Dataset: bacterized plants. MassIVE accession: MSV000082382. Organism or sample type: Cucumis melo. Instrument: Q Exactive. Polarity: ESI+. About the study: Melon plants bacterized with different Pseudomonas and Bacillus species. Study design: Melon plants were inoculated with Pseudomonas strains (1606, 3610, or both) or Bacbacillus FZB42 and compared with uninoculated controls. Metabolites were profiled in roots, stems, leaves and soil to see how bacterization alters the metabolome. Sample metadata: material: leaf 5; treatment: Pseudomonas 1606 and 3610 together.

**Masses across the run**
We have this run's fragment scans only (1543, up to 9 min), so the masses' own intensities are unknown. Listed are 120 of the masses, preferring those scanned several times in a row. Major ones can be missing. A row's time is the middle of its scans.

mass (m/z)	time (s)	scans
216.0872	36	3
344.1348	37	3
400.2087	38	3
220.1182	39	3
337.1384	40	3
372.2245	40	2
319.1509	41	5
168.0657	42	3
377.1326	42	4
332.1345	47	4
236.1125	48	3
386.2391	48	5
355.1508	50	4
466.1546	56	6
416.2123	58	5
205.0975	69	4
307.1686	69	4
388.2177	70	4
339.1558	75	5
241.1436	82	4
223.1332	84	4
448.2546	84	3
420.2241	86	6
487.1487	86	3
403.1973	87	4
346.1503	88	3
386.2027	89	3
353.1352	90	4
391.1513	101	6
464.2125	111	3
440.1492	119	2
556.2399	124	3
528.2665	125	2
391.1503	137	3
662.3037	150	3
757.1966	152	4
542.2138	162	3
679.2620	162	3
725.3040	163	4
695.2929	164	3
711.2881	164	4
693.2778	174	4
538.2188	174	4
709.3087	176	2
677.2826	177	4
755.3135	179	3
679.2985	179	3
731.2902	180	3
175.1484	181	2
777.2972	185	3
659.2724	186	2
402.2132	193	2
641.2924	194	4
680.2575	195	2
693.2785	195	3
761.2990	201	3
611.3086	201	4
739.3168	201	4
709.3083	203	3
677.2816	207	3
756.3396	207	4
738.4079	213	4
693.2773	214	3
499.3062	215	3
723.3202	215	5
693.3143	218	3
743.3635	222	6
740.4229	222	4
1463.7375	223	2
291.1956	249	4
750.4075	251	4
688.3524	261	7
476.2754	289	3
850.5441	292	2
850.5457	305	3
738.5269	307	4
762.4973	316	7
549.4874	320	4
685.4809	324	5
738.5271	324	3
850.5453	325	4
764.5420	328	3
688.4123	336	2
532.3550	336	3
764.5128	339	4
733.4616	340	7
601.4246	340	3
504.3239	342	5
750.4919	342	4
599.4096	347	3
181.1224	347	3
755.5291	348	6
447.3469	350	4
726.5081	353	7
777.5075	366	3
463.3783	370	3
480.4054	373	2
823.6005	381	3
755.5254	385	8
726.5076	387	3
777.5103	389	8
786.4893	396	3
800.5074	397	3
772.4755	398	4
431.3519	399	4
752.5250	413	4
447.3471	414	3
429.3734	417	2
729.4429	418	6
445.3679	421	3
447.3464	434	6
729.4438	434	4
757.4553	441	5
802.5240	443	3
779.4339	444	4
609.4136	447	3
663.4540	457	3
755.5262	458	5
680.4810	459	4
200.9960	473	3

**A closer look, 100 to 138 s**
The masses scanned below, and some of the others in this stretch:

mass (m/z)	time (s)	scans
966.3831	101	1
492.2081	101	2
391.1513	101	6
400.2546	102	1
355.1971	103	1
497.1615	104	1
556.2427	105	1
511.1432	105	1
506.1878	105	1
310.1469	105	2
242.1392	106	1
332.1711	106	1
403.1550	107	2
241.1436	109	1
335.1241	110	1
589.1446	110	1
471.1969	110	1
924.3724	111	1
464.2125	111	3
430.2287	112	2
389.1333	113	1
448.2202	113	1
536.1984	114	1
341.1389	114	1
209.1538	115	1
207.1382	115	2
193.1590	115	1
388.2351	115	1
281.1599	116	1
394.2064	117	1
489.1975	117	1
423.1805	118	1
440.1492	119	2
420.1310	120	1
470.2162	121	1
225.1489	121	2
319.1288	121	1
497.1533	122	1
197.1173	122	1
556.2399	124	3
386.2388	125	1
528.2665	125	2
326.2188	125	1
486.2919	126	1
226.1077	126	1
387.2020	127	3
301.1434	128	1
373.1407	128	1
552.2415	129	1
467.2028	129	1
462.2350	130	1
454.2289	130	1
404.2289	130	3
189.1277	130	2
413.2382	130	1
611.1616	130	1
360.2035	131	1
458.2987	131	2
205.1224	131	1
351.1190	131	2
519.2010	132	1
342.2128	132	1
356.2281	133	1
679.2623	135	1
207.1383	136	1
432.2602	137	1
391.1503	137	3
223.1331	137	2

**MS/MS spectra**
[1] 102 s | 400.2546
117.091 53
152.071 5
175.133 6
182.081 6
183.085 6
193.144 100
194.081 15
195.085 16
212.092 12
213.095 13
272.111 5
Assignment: Ion formula probably C17H38NO9+. Estimated probability 0.51.
Peak formulas, by exact mass: m/z 117.091 C6H13O2+; m/z 152.071 C8H10NO2+; m/z 175.133 C9H19O3+; m/z 182.081 C9H12NO3+; m/z 193.144 C9H21O4+; m/z 194.081 C10H12NO3+; m/z 212.092 C10H14NO4+

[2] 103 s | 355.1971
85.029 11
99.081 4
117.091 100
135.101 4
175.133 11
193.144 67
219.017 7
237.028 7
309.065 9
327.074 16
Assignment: Likely formula C15H30O9 ([M+H]+, ion C15H31O9+). Estimated probability 0.90.
Peak formulas, by exact mass: m/z 85.029 C4H5O2+; m/z 99.081 C6H11O+; m/z 117.091 C6H13O2+; m/z 135.101 C6H15O3+; m/z 175.133 C9H19O3+; m/z 193.144 C9H21O4+

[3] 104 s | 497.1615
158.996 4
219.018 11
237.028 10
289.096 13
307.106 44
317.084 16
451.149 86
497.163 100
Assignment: Ion formula probably C21H30NaO12+. This ion alone may not settle the call.

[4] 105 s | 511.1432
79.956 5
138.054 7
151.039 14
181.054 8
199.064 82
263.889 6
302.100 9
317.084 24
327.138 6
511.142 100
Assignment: The ion is C21H28NaO13+. This ion alone may not settle the call.

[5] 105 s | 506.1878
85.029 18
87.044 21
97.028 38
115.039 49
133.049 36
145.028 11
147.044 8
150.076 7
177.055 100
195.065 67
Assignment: Likely COc1cc(C=CC(=O)O)ccc1OC1OC(CO)C(O)C(O)C1OC1OCC(O)(CO)C1O or a close isomer (C21H28O13, [M+NH4]+). Estimated probability 0.89.
Peak formulas, by exact mass: m/z 85.029 C4H5O2+; m/z 87.044 C4H7O2+; m/z 97.028 C5H5O2+; m/z 115.039 C5H7O3+; m/z 133.049 C5H9O4+; m/z 145.028 C9H5O2+; m/z 147.044 C9H7O2+; m/z 150.076 C5H12NO4+; m/z 177.055 C10H9O3+; m/z 195.065 C10H11O4+
Candidates for C21H28O13 [M+NH4]+, with the chance of each: COc1cc(C=CC(=O)O)ccc1OC1OC(CO)C(O)C(O)C1OC1OCC(O)(CO)C1O, p=0.24; none of these, p=0.76

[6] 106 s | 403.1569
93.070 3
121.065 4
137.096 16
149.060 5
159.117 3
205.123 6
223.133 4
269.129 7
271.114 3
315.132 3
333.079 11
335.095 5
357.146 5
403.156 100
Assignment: Ion formula probably C16H28NaO10+. This scan alone may not settle the call. Estimated probability 0.59.
Peak formulas, by exact mass: m/z 93.070 C7H9+; m/z 121.065 C8H9O+; m/z 137.096 C9H13O+; m/z 149.060 C9H9O2+; m/z 159.117 C12H15+; m/z 205.123 C13H17O2+; m/z 223.133 C13H19O3+; m/z 333.079 C11H18NaO10+; m/z 335.095 C11H20NaO10+; m/z 403.156 C16H28NaO10+ (precursor)

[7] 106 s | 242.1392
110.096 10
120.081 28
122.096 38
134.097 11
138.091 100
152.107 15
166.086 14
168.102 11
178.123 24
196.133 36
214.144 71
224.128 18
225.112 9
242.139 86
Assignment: Likely formula C12H19NO4 ([M+H]+, ion C12H20NO4+). Estimated probability 0.95.
Peak formulas, by exact mass: m/z 110.096 C7H12N+; m/z 120.081 C8H10N+; m/z 122.096 C8H12N+; m/z 134.097 C9H12N+; m/z 138.091 C8H12NO+; m/z 152.107 C9H14NO+; m/z 166.086 C9H12NO2+; m/z 168.102 C9H14NO2+; m/z 178.123 C11H16NO+; m/z 196.133 C11H18NO2+; m/z 214.144 C11H20NO3+; m/z 224.128 C12H18NO3+; m/z 225.112 C12H17O4+; m/z 242.139 C12H20NO4+ (precursor)

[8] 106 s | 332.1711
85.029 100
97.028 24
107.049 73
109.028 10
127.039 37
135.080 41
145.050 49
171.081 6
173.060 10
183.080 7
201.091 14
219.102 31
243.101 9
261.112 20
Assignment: [M+NH4]+ of C15H22O7; a weak lead is OCCCc1ccc(OC2OC(CO)C(O)C(O)C2O)cc1 or something close to it. Estimated probability 0.52.
Peak formulas, by exact mass: m/z 85.029 C4H5O2+; m/z 97.028 C5H5O2+; m/z 107.049 C7H7O+; m/z 109.028 C6H5O2+; m/z 127.039 C6H7O3+; m/z 135.080 C9H11O+; m/z 145.050 C6H9O4+; m/z 171.081 C12H11O+; m/z 173.060 C11H9O2+; m/z 183.080 C13H11O+; m/z 201.091 C13H13O2+; m/z 219.102 C13H15O3+; m/z 243.101 C15H15O3+; m/z 261.112 C15H17O4+
Candidates for C15H22O7 [M+NH4]+, with the chance of each: OCCCc1ccc(OC2OC(CO)C(O)C(O)C2O)cc1, p=0.16; OCC1OC(OCCCc2ccc(O)cc2)C(O)C(O)C1O, p=0.04; none of these, p=0.80

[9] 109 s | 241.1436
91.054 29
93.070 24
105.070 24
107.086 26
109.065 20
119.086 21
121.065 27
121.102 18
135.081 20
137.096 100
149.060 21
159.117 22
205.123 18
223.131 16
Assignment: Level 3: related to the [M+H-H2O]+ ion of Dihydroartemisinin, CC1CCC2C(C)C(O)OC3OC4(C)CCC1C32OO4, with -C2H2 (-26.0157 Da). Ion formula C13H21O4+. Treat the relationship as a lead only.
Peak formulas, by exact mass: m/z 91.054 C7H7+; m/z 93.070 C7H9+; m/z 105.070 C8H9+; m/z 107.086 C8H11+; m/z 109.065 C7H9O+; m/z 119.086 C9H11+; m/z 121.065 C8H9O+; m/z 121.102 C9H13+; m/z 135.081 C9H11O+; m/z 137.096 C9H13O+; m/z 159.117 C12H15+; m/z 205.123 C13H17O2+

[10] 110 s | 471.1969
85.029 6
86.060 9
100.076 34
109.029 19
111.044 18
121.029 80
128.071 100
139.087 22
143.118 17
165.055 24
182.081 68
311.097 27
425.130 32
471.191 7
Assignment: Fragments with one fitting formula: 143.118 C7H15N2O+, 139.087 C7H11N2O+, 128.071 C6H10NO2+, 111.044 C6H7O2+, 109.029 C6H5O2+, 100.076 C5H10NO+, 86.060 C4H8NO+, 85.029 C4H5O2+. Ranked ion formulas (unconfirmed): C21H31N2O10+ 0.23. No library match.

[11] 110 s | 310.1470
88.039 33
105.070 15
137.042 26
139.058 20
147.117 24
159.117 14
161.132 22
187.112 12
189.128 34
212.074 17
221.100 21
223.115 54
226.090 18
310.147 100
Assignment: The ion is C16H24NO3S+. Estimated probability 0.97.
Peak formulas, by exact mass: m/z 88.039 C3H6NO2+; m/z 105.070 C8H9+; m/z 137.042 C8H9S+; m/z 139.058 C8H11S+; m/z 147.117 C11H15+; m/z 159.117 C12H15+; m/z 161.132 C12H17+; m/z 187.112 C13H15O+; m/z 189.128 C13H17O+; m/z 212.074 C10H14NO2S+; m/z 221.100 C13H17OS+; m/z 223.115 C13H19OS+; m/z 226.090 C11H16NO2S+; m/z 310.147 C16H24NO3S+ (precursor)

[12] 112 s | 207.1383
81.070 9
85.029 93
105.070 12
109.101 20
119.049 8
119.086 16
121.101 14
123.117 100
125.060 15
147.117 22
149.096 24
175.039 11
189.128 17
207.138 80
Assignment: The ion is C13H19O2+. Estimated probability 1.00.
Peak formulas, by exact mass: m/z 81.070 C6H9+; m/z 85.029 C4H5O2+; m/z 105.070 C8H9+; m/z 109.101 C8H13+; m/z 119.049 C8H7O+; m/z 119.086 C9H11+; m/z 121.101 C9H13+; m/z 123.117 C9H15+; m/z 125.060 C7H9O2+; m/z 147.117 C11H15+; m/z 149.096 C10H13O+; m/z 189.128 C13H17O+; m/z 207.138 C13H19O2+ (precursor)

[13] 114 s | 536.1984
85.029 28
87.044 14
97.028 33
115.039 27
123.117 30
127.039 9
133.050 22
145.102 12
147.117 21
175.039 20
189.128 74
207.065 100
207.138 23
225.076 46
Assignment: Likely formula C22H30O14 ([M+NH4]+, ion C22H34NO14+). Estimated probability 1.00. Class: Organooxygen compounds.
Peak formulas, by exact mass: m/z 85.029 C4H5O2+; m/z 87.044 C4H7O2+; m/z 97.028 C5H5O2+; m/z 115.039 C5H7O3+; m/z 123.117 C9H15+; m/z 127.039 C6H7O3+; m/z 133.050 C5H9O4+; m/z 145.102 C11H13+; m/z 147.117 C11H15+; m/z 175.039 C10H7O3+; m/z 189.128 C13H17O+; m/z 207.065 C11H11O4+; m/z 207.138 C13H19O2+; m/z 225.076 C11H13O5+
Candidates for C22H30O14 [M+NH4]+, with the chance of each: COc1cc(C=CC(=O)O)cc(OC)c1OC1OC(CO)C(O)C(O)C1OC1OCC(O)(CO)C1O (in silico), p=0.11; none of these, p=0.89

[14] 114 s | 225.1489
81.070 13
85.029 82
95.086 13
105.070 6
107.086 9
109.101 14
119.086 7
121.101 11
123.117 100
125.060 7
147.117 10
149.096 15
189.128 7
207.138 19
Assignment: The ion is C13H21O3+. Estimated probability 1.00.
Peak formulas, by exact mass: m/z 81.070 C6H9+; m/z 85.029 C4H5O2+; m/z 95.086 C7H11+; m/z 105.070 C8H9+; m/z 107.086 C8H11+; m/z 109.101 C8H13+; m/z 119.086 C9H11+; m/z 121.101 C9H13+; m/z 123.117 C9H15+; m/z 125.060 C7H9O2+; m/z 147.117 C11H15+; m/z 149.096 C10H13O+; m/z 189.128 C13H17O+; m/z 207.138 C13H19O2+

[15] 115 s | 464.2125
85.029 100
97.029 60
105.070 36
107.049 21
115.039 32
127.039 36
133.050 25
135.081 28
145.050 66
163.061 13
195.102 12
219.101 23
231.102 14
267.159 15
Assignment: Likely formula C20H30O11 ([M+NH4]+, ion C20H34NO11+). Estimated probability 0.94.
Peak formulas, by exact mass: m/z 85.029 C4H5O2+; m/z 97.029 C5H5O2+; m/z 105.070 C8H9+; m/z 107.049 C7H7O+; m/z 115.039 C5H7O3+; m/z 127.039 C6H7O3+; m/z 133.050 C5H9O4+; m/z 135.081 C9H11O+; m/z 145.050 C6H9O4+; m/z 163.061 C6H11O5+; m/z 195.102 C11H15O3+; m/z 219.101 C13H15O3+; m/z 231.102 C14H15O3+; m/z 267.159 C15H23O4+

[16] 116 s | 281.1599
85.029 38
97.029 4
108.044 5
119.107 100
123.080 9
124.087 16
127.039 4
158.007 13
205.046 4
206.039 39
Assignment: Likely formula C12H24O7 ([M+H]+, ion C12H25O7+). Estimated probability 0.97.
Peak formulas, by exact mass: m/z 85.029 C4H5O2+; m/z 97.029 C5H5O2+; m/z 119.107 C6H15O2+; m/z 123.080 C8H11O+; m/z 127.039 C6H7O3+

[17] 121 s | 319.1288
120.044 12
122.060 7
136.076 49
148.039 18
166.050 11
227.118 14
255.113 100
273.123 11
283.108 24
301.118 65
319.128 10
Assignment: Likely formula C16H18N2O5 ([M+H]+, ion C16H19N2O5+). Estimated probability 0.91.
Peak formulas, by exact mass: m/z 120.044 C7H6NO+; m/z 122.060 C7H8NO+; m/z 136.076 C8H10NO+; m/z 148.039 C8H6NO2+; m/z 166.050 C8H8NO3+; m/z 227.118 C14H15N2O+; m/z 255.113 C15H15N2O2+; m/z 273.123 C15H17N2O3+; m/z 283.108 C16H15N2O3+; m/z 301.118 C16H17N2O4+; m/z 319.128 C16H19N2O5+ (precursor)

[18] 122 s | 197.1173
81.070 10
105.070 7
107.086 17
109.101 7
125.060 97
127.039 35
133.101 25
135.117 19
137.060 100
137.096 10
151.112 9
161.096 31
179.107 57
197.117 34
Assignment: The ion is C11H17O3+. Estimated probability 1.00.
Peak formulas, by exact mass: m/z 81.070 C6H9+; m/z 105.070 C8H9+; m/z 107.086 C8H11+; m/z 109.101 C8H13+; m/z 125.060 C7H9O2+; m/z 127.039 C6H7O3+; m/z 133.101 C10H13+; m/z 135.117 C10H15+; m/z 137.060 C8H9O2+; m/z 137.096 C9H13O+; m/z 151.112 C10H15O+; m/z 161.096 C11H13O+; m/z 179.107 C11H15O2+; m/z 197.117 C11H17O3+ (precursor)

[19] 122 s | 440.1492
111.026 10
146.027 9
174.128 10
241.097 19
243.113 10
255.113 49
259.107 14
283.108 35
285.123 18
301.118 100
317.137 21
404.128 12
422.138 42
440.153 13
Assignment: Likely formula C19H25N3O7S ([M+H]+, ion C19H26N3O7S+). Estimated probability 0.96.
Peak formulas, by exact mass: m/z 111.026 C6H7S+; m/z 146.027 C5H8NO2S+; m/z 174.128 C12H16N+; m/z 241.097 C14H13N2O2+; m/z 243.113 C14H15N2O2+; m/z 255.113 C15H15N2O2+; m/z 259.107 C14H15N2O3+; m/z 283.108 C16H15N2O3+; m/z 285.123 C16H17N2O3+; m/z 301.118 C16H17N2O4+; m/z 317.137 C16H19N3O4+•; m/z 404.128 C19H22N3O5S+; m/z 422.138 C19H24N3O6S+; m/z 440.153 C19H26N3O7S+ (precursor)

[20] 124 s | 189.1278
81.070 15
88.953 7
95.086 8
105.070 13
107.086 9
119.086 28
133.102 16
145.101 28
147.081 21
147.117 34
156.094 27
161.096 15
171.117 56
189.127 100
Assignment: The ion is C13H17O+. Estimated probability 1.00.
Peak formulas, by exact mass: m/z 81.070 C6H9+; m/z 95.086 C7H11+; m/z 105.070 C8H9+; m/z 107.086 C8H11+; m/z 119.086 C9H11+; m/z 133.102 C10H13+; m/z 145.101 C11H13+; m/z 147.081 C10H11O+; m/z 147.117 C11H15+; m/z 156.094 C12H12+•; m/z 161.096 C11H13O+; m/z 171.117 C13H15+; m/z 189.127 C13H17O+ (precursor)

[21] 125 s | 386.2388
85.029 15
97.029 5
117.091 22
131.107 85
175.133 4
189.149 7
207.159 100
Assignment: Likely formula C16H32O9 ([M+NH4]+, ion C16H36NO9+). Estimated probability 0.99.
Peak formulas, by exact mass: m/z 85.029 C4H5O2+; m/z 97.029 C5H5O2+; m/z 117.091 C6H13O2+; m/z 131.107 C7H15O2+; m/z 175.133 C9H19O3+; m/z 189.149 C10H21O3+; m/z 207.159 C10H23O4+

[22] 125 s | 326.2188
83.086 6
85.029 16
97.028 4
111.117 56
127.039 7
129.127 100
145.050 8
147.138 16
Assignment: Ion formula probably C14H32NO7+. Estimated probability 0.78.
Peak formulas, by exact mass: m/z 83.086 C6H11+; m/z 85.029 C4H5O2+; m/z 97.028 C5H5O2+; m/z 111.117 C8H15+; m/z 127.039 C6H7O3+; m/z 129.127 C8H17O+; m/z 145.050 C6H9O4+; m/z 147.138 C8H19O2+

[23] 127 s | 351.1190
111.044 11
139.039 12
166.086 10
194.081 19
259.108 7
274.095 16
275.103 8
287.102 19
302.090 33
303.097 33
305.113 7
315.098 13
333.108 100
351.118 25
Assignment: The ion is C16H19N2O7+. Estimated probability 0.99.
Peak formulas, by exact mass: m/z 111.044 C6H7O2+; m/z 139.039 C7H7O3+; m/z 166.086 C9H12NO2+; m/z 194.081 C10H12NO3+; m/z 259.108 C14H15N2O3+; m/z 274.095 C14H14N2O4+•; m/z 275.103 C14H15N2O4+; m/z 287.102 C15H15N2O4+; m/z 302.090 C15H14N2O5+•; m/z 303.097 C15H15N2O5+; m/z 305.113 C15H17N2O5+; m/z 315.098 C16H15N2O5+; m/z 333.108 C16H17N2O6+; m/z 351.118 C16H19N2O7+ (precursor)

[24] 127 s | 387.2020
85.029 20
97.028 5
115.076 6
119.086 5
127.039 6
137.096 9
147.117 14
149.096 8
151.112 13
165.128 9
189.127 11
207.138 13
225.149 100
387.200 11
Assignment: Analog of Megastigm-5-en-4-one 9-glucoside (CC1=C(CCC(C)OC2OC(CO)C(O)C(O)C2O)C(C)(C)CCC1=O); mass difference +13.9793, +O -H2. Likely C19H30O8, observed as [M+H]+. The link is tentative.
Peak formulas, by exact mass: m/z 85.029 C4H5O2+; m/z 97.028 C5H5O2+; m/z 119.086 C9H11+; m/z 127.039 C6H7O3+; m/z 137.096 C9H13O+; m/z 147.117 C11H15+; m/z 149.096 C10H13O+; m/z 165.128 C11H17O+; m/z 189.127 C13H17O+; m/z 207.138 C13H19O2+; m/z 225.149 C13H21O3+; m/z 387.200 C19H31O8+ (precursor)

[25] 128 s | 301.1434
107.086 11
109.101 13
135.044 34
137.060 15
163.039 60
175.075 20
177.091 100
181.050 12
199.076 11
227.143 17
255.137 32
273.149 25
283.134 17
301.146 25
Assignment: The ion is C18H21O4+. Estimated probability 1.00.
Peak formulas, by exact mass: m/z 107.086 C8H11+; m/z 109.101 C8H13+; m/z 135.044 C8H7O2+; m/z 137.060 C8H9O2+; m/z 163.039 C9H7O3+; m/z 175.075 C11H11O2+; m/z 177.091 C11H13O2+; m/z 181.050 C9H9O4+; m/z 199.076 C13H11O2+; m/z 227.143 C16H19O+; m/z 255.137 C17H19O2+; m/z 273.149 C17H21O3+; m/z 283.134 C18H19O3+; m/z 301.146 C18H21O4+ (precursor)

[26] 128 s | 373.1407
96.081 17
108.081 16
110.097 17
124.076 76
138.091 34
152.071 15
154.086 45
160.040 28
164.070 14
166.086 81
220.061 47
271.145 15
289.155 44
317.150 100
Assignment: Reads as metal adduct ion. Estimated probability 0.62.

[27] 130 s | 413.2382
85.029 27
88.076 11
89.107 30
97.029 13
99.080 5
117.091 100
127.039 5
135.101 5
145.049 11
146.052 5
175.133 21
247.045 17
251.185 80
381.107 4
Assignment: Likely formula C18H36O10 ([M+H]+, ion C18H37O10+). Estimated probability 0.95. Class: Organooxygen compounds.
Peak formulas, by exact mass: m/z 85.029 C4H5O2+; m/z 97.029 C5H5O2+; m/z 99.080 C6H11O+; m/z 117.091 C6H13O2+; m/z 127.039 C6H7O3+; m/z 135.101 C6H15O3+; m/z 145.049 C6H9O4+; m/z 175.133 C9H19O3+; m/z 251.185 C12H27O5+

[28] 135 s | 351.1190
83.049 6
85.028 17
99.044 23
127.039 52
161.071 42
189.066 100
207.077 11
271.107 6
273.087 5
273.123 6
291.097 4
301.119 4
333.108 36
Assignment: The ion is C16H19N2O7+. Estimated probability 0.99.
Peak formulas, by exact mass: m/z 83.049 C5H7O+; m/z 85.028 C4H5O2+; m/z 99.044 C5H7O2+; m/z 127.039 C6H7O3+; m/z 161.071 C9H9N2O+; m/z 189.066 C10H9N2O2+; m/z 207.077 C10H11N2O3+; m/z 271.107 C15H15N2O3+; m/z 273.087 C14H13N2O4+; m/z 273.123 C15H17N2O3+; m/z 291.097 C14H15N2O5+; m/z 333.108 C16H17N2O6+

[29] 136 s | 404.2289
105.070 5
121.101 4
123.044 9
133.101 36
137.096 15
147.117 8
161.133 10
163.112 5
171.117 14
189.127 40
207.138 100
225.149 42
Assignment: Comes out with scan 24, and together they fit one molecule, C19H30O8, as [M+H]+ there and [M+NH4]+ here. The ion is then C19H34NO8+.
Peak formulas, by exact mass: m/z 105.070 C8H9+; m/z 121.101 C9H13+; m/z 133.101 C10H13+; m/z 147.117 C11H15+; m/z 161.133 C12H17+; m/z 171.117 C13H15+; m/z 189.127 C13H17O+; m/z 207.138 C13H19O2+; m/z 225.149 C13H21O3+

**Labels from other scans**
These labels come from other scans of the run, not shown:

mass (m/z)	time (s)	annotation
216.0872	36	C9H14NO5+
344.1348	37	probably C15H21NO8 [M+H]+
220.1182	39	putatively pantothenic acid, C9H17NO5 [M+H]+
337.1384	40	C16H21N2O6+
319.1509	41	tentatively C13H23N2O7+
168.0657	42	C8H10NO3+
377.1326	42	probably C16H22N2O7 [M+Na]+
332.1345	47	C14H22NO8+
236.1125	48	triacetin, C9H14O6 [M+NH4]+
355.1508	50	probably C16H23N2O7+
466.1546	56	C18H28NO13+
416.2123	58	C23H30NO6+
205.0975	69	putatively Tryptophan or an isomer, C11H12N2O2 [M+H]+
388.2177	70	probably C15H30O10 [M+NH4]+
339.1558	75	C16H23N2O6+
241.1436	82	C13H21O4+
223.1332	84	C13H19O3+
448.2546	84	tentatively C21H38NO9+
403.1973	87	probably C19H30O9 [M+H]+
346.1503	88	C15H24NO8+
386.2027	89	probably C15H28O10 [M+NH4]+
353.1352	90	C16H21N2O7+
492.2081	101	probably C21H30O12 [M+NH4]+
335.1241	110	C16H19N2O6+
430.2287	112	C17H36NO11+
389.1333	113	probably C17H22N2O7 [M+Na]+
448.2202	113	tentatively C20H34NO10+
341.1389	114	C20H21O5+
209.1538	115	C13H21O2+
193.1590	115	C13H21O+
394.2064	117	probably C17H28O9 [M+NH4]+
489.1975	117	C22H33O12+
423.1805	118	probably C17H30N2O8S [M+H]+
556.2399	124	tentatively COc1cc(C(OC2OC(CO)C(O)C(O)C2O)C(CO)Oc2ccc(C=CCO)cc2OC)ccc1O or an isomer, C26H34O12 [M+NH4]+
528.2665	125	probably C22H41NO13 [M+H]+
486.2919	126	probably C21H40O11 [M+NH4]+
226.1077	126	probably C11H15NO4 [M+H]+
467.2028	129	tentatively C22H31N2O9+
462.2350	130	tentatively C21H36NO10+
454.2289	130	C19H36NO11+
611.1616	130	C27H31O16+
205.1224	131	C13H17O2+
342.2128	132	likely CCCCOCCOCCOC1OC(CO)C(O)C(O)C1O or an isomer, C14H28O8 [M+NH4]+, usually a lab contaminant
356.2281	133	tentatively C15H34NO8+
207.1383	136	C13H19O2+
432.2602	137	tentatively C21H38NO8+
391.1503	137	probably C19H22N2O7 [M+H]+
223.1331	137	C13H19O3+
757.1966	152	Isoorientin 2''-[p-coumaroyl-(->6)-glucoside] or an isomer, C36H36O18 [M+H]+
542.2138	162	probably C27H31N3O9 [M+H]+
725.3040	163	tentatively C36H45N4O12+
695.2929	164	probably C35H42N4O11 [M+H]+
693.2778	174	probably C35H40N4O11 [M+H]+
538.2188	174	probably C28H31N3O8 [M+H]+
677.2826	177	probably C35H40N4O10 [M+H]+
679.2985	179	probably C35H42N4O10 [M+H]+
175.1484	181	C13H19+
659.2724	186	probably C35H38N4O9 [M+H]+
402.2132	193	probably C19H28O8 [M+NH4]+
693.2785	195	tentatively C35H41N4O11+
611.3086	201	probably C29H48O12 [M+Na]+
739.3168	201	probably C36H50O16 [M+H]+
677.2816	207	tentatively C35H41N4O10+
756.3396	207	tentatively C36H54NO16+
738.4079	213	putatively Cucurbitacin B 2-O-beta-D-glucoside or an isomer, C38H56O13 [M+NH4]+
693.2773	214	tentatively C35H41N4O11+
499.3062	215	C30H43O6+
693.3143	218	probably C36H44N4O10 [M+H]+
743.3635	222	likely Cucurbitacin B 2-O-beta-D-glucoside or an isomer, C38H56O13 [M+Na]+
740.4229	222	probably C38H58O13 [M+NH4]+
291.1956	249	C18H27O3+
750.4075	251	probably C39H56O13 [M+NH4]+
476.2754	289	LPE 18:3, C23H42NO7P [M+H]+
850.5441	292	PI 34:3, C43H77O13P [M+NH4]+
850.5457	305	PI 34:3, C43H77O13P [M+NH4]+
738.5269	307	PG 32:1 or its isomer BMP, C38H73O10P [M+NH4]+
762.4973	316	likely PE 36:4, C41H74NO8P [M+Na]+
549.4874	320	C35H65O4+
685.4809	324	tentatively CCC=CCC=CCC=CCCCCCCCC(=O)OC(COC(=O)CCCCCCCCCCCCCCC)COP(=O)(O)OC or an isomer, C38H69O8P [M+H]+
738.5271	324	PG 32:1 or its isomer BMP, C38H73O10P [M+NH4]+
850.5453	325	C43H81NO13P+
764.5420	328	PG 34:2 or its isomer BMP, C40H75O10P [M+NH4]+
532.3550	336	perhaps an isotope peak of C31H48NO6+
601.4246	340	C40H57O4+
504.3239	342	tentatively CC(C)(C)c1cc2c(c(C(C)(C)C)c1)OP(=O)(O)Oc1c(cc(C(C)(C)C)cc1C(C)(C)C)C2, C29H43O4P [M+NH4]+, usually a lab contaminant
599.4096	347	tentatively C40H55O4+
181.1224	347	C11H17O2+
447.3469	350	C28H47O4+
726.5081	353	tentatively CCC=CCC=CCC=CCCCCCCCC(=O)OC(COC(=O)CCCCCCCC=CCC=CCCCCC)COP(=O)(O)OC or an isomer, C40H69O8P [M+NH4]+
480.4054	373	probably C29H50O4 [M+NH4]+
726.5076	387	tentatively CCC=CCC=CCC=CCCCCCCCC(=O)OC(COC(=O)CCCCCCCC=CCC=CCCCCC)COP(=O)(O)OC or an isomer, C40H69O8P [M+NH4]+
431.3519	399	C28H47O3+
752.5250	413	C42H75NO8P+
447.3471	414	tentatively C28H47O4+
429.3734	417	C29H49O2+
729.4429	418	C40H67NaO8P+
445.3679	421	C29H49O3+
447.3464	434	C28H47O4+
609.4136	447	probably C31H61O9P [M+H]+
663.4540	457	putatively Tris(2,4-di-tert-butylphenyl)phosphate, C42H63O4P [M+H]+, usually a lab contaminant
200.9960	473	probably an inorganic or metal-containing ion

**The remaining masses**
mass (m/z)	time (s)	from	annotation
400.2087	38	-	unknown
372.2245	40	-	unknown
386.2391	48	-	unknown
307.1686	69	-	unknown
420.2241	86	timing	probably [M+NH4]+ of the molecule that gives 403.1973 (C19H30O9)
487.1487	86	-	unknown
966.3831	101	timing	probably [2M+NH4]+ of the molecule that gives 492.2081 (C21H30O12)
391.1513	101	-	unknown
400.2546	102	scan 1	tentatively C17H38NO9+
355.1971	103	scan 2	probably C15H30O9 [M+H]+
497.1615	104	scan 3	tentatively C21H30NaO12+
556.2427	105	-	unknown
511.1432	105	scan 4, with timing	probably [M+Na]+ of the molecule that gives 506.1878 (C21H28O13)
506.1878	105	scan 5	likely COc1cc(C=CC(=O)O)ccc1OC1OC(CO)C(O)C(O)C1OC1OCC(O)(CO)C1O or an isomer, C21H28O13 [M+NH4]+
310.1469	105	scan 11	C16H24NO3S+
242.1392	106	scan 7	probably C12H19NO4 [M+H]+
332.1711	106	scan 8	tentatively OCCCc1ccc(OC2OC(CO)C(O)C(O)C2O)cc1 or an isomer, C15H22O7 [M+NH4]+
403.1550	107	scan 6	tentatively C16H28NaO10+
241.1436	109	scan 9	C13H21O4+
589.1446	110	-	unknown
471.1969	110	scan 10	unknown
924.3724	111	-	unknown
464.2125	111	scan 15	probably C20H30O11 [M+NH4]+
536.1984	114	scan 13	probably C22H30O14 [M+NH4]+
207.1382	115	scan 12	C13H19O2+
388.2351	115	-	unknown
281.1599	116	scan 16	probably C12H24O7 [M+H]+
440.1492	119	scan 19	probably C19H25N3O7S [M+H]+
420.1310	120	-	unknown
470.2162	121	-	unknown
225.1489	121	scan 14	C13H21O3+
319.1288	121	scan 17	probably C16H18N2O5 [M+H]+
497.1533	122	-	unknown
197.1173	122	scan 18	C11H17O3+
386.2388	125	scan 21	probably C16H32O9 [M+NH4]+
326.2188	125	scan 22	tentatively C14H32NO7+
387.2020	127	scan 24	probably C19H30O8 [M+H]+
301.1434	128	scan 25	C18H21O4+
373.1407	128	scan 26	probably a metal adduct ion
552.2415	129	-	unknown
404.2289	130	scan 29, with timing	probably [M+NH4]+ of the molecule that gives 387.2020 (C19H30O8)
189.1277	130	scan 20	C13H17O+
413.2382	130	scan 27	probably C18H36O10 [M+H]+
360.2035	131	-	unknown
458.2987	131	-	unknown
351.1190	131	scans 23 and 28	C16H19N2O7+
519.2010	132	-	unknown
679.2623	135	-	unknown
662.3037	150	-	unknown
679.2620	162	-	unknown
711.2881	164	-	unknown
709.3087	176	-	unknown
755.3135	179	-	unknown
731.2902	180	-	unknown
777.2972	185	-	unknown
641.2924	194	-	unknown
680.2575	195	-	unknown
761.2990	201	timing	probably [M+Na]+ of the molecule that gives 739.3168 (C36H50O16)
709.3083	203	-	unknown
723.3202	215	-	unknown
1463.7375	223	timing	probably [2M+Na]+ of the molecule that gives 743.3635 (likely Cucurbitacin B 2-O-beta-D-glucoside or an isomer)
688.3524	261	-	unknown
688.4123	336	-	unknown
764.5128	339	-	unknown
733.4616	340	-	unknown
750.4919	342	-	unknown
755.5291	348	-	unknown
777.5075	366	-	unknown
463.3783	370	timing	probably [M+H]+ of the molecule that gives 480.4054 (C29H50O4)
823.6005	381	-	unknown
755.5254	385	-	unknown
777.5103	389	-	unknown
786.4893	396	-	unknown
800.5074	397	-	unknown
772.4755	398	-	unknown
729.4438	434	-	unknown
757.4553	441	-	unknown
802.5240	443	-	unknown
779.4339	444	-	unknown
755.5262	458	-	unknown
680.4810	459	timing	probably [M+NH4]+ of the molecule that gives 663.4540 (putatively Tris(2,4-di-tert-butylphenyl)phosphate), usually a lab contaminant

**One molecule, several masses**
- At 87 s, 2 masses probably come from one molecule, C19H30O9: 403.1973 [M+H]+ and 420.2241 [M+NH4]+.
- At 101 s, 2 masses probably come from one molecule, C21H30O12: 492.2081 [M+NH4]+ and 966.3831 [2M+NH4]+.
- At 105 s, 2 masses probably come from one molecule, likely COc1cc(C=CC(=O)O)ccc1OC1OC(CO)C(O)C(O)C1OC1OCC(O)(CO)C1O or an isomer (C21H28O13): 506.1878 [M+NH4]+ and 511.1432 [M+Na]+.
- At 127 s, 2 masses probably come from one molecule, C19H30O8: 387.2020 [M+H]+ and 404.2289 [M+NH4]+.
- At 201 s, 2 masses probably come from one molecule, C36H50O16: 739.3168 [M+H]+ and 761.2990 [M+Na]+.
- At 222 s, 2 masses probably come from one molecule, likely Cucurbitacin B 2-O-beta-D-glucoside or an isomer (C38H56O13): 743.3635 [M+Na]+ and 1463.7375 [2M+Na]+.
- At 373 s, 2 masses probably come from one molecule, C29H50O4: 480.4054 [M+NH4]+ and 463.3783 [M+H]+.
- At 457 s, 2 masses probably come from one molecule, putatively Tris(2,4-di-tert-butylphenyl)phosphate (C42H63O4P), usually a lab contaminant: 663.4540 [M+H]+ and 680.4810 [M+NH4]+.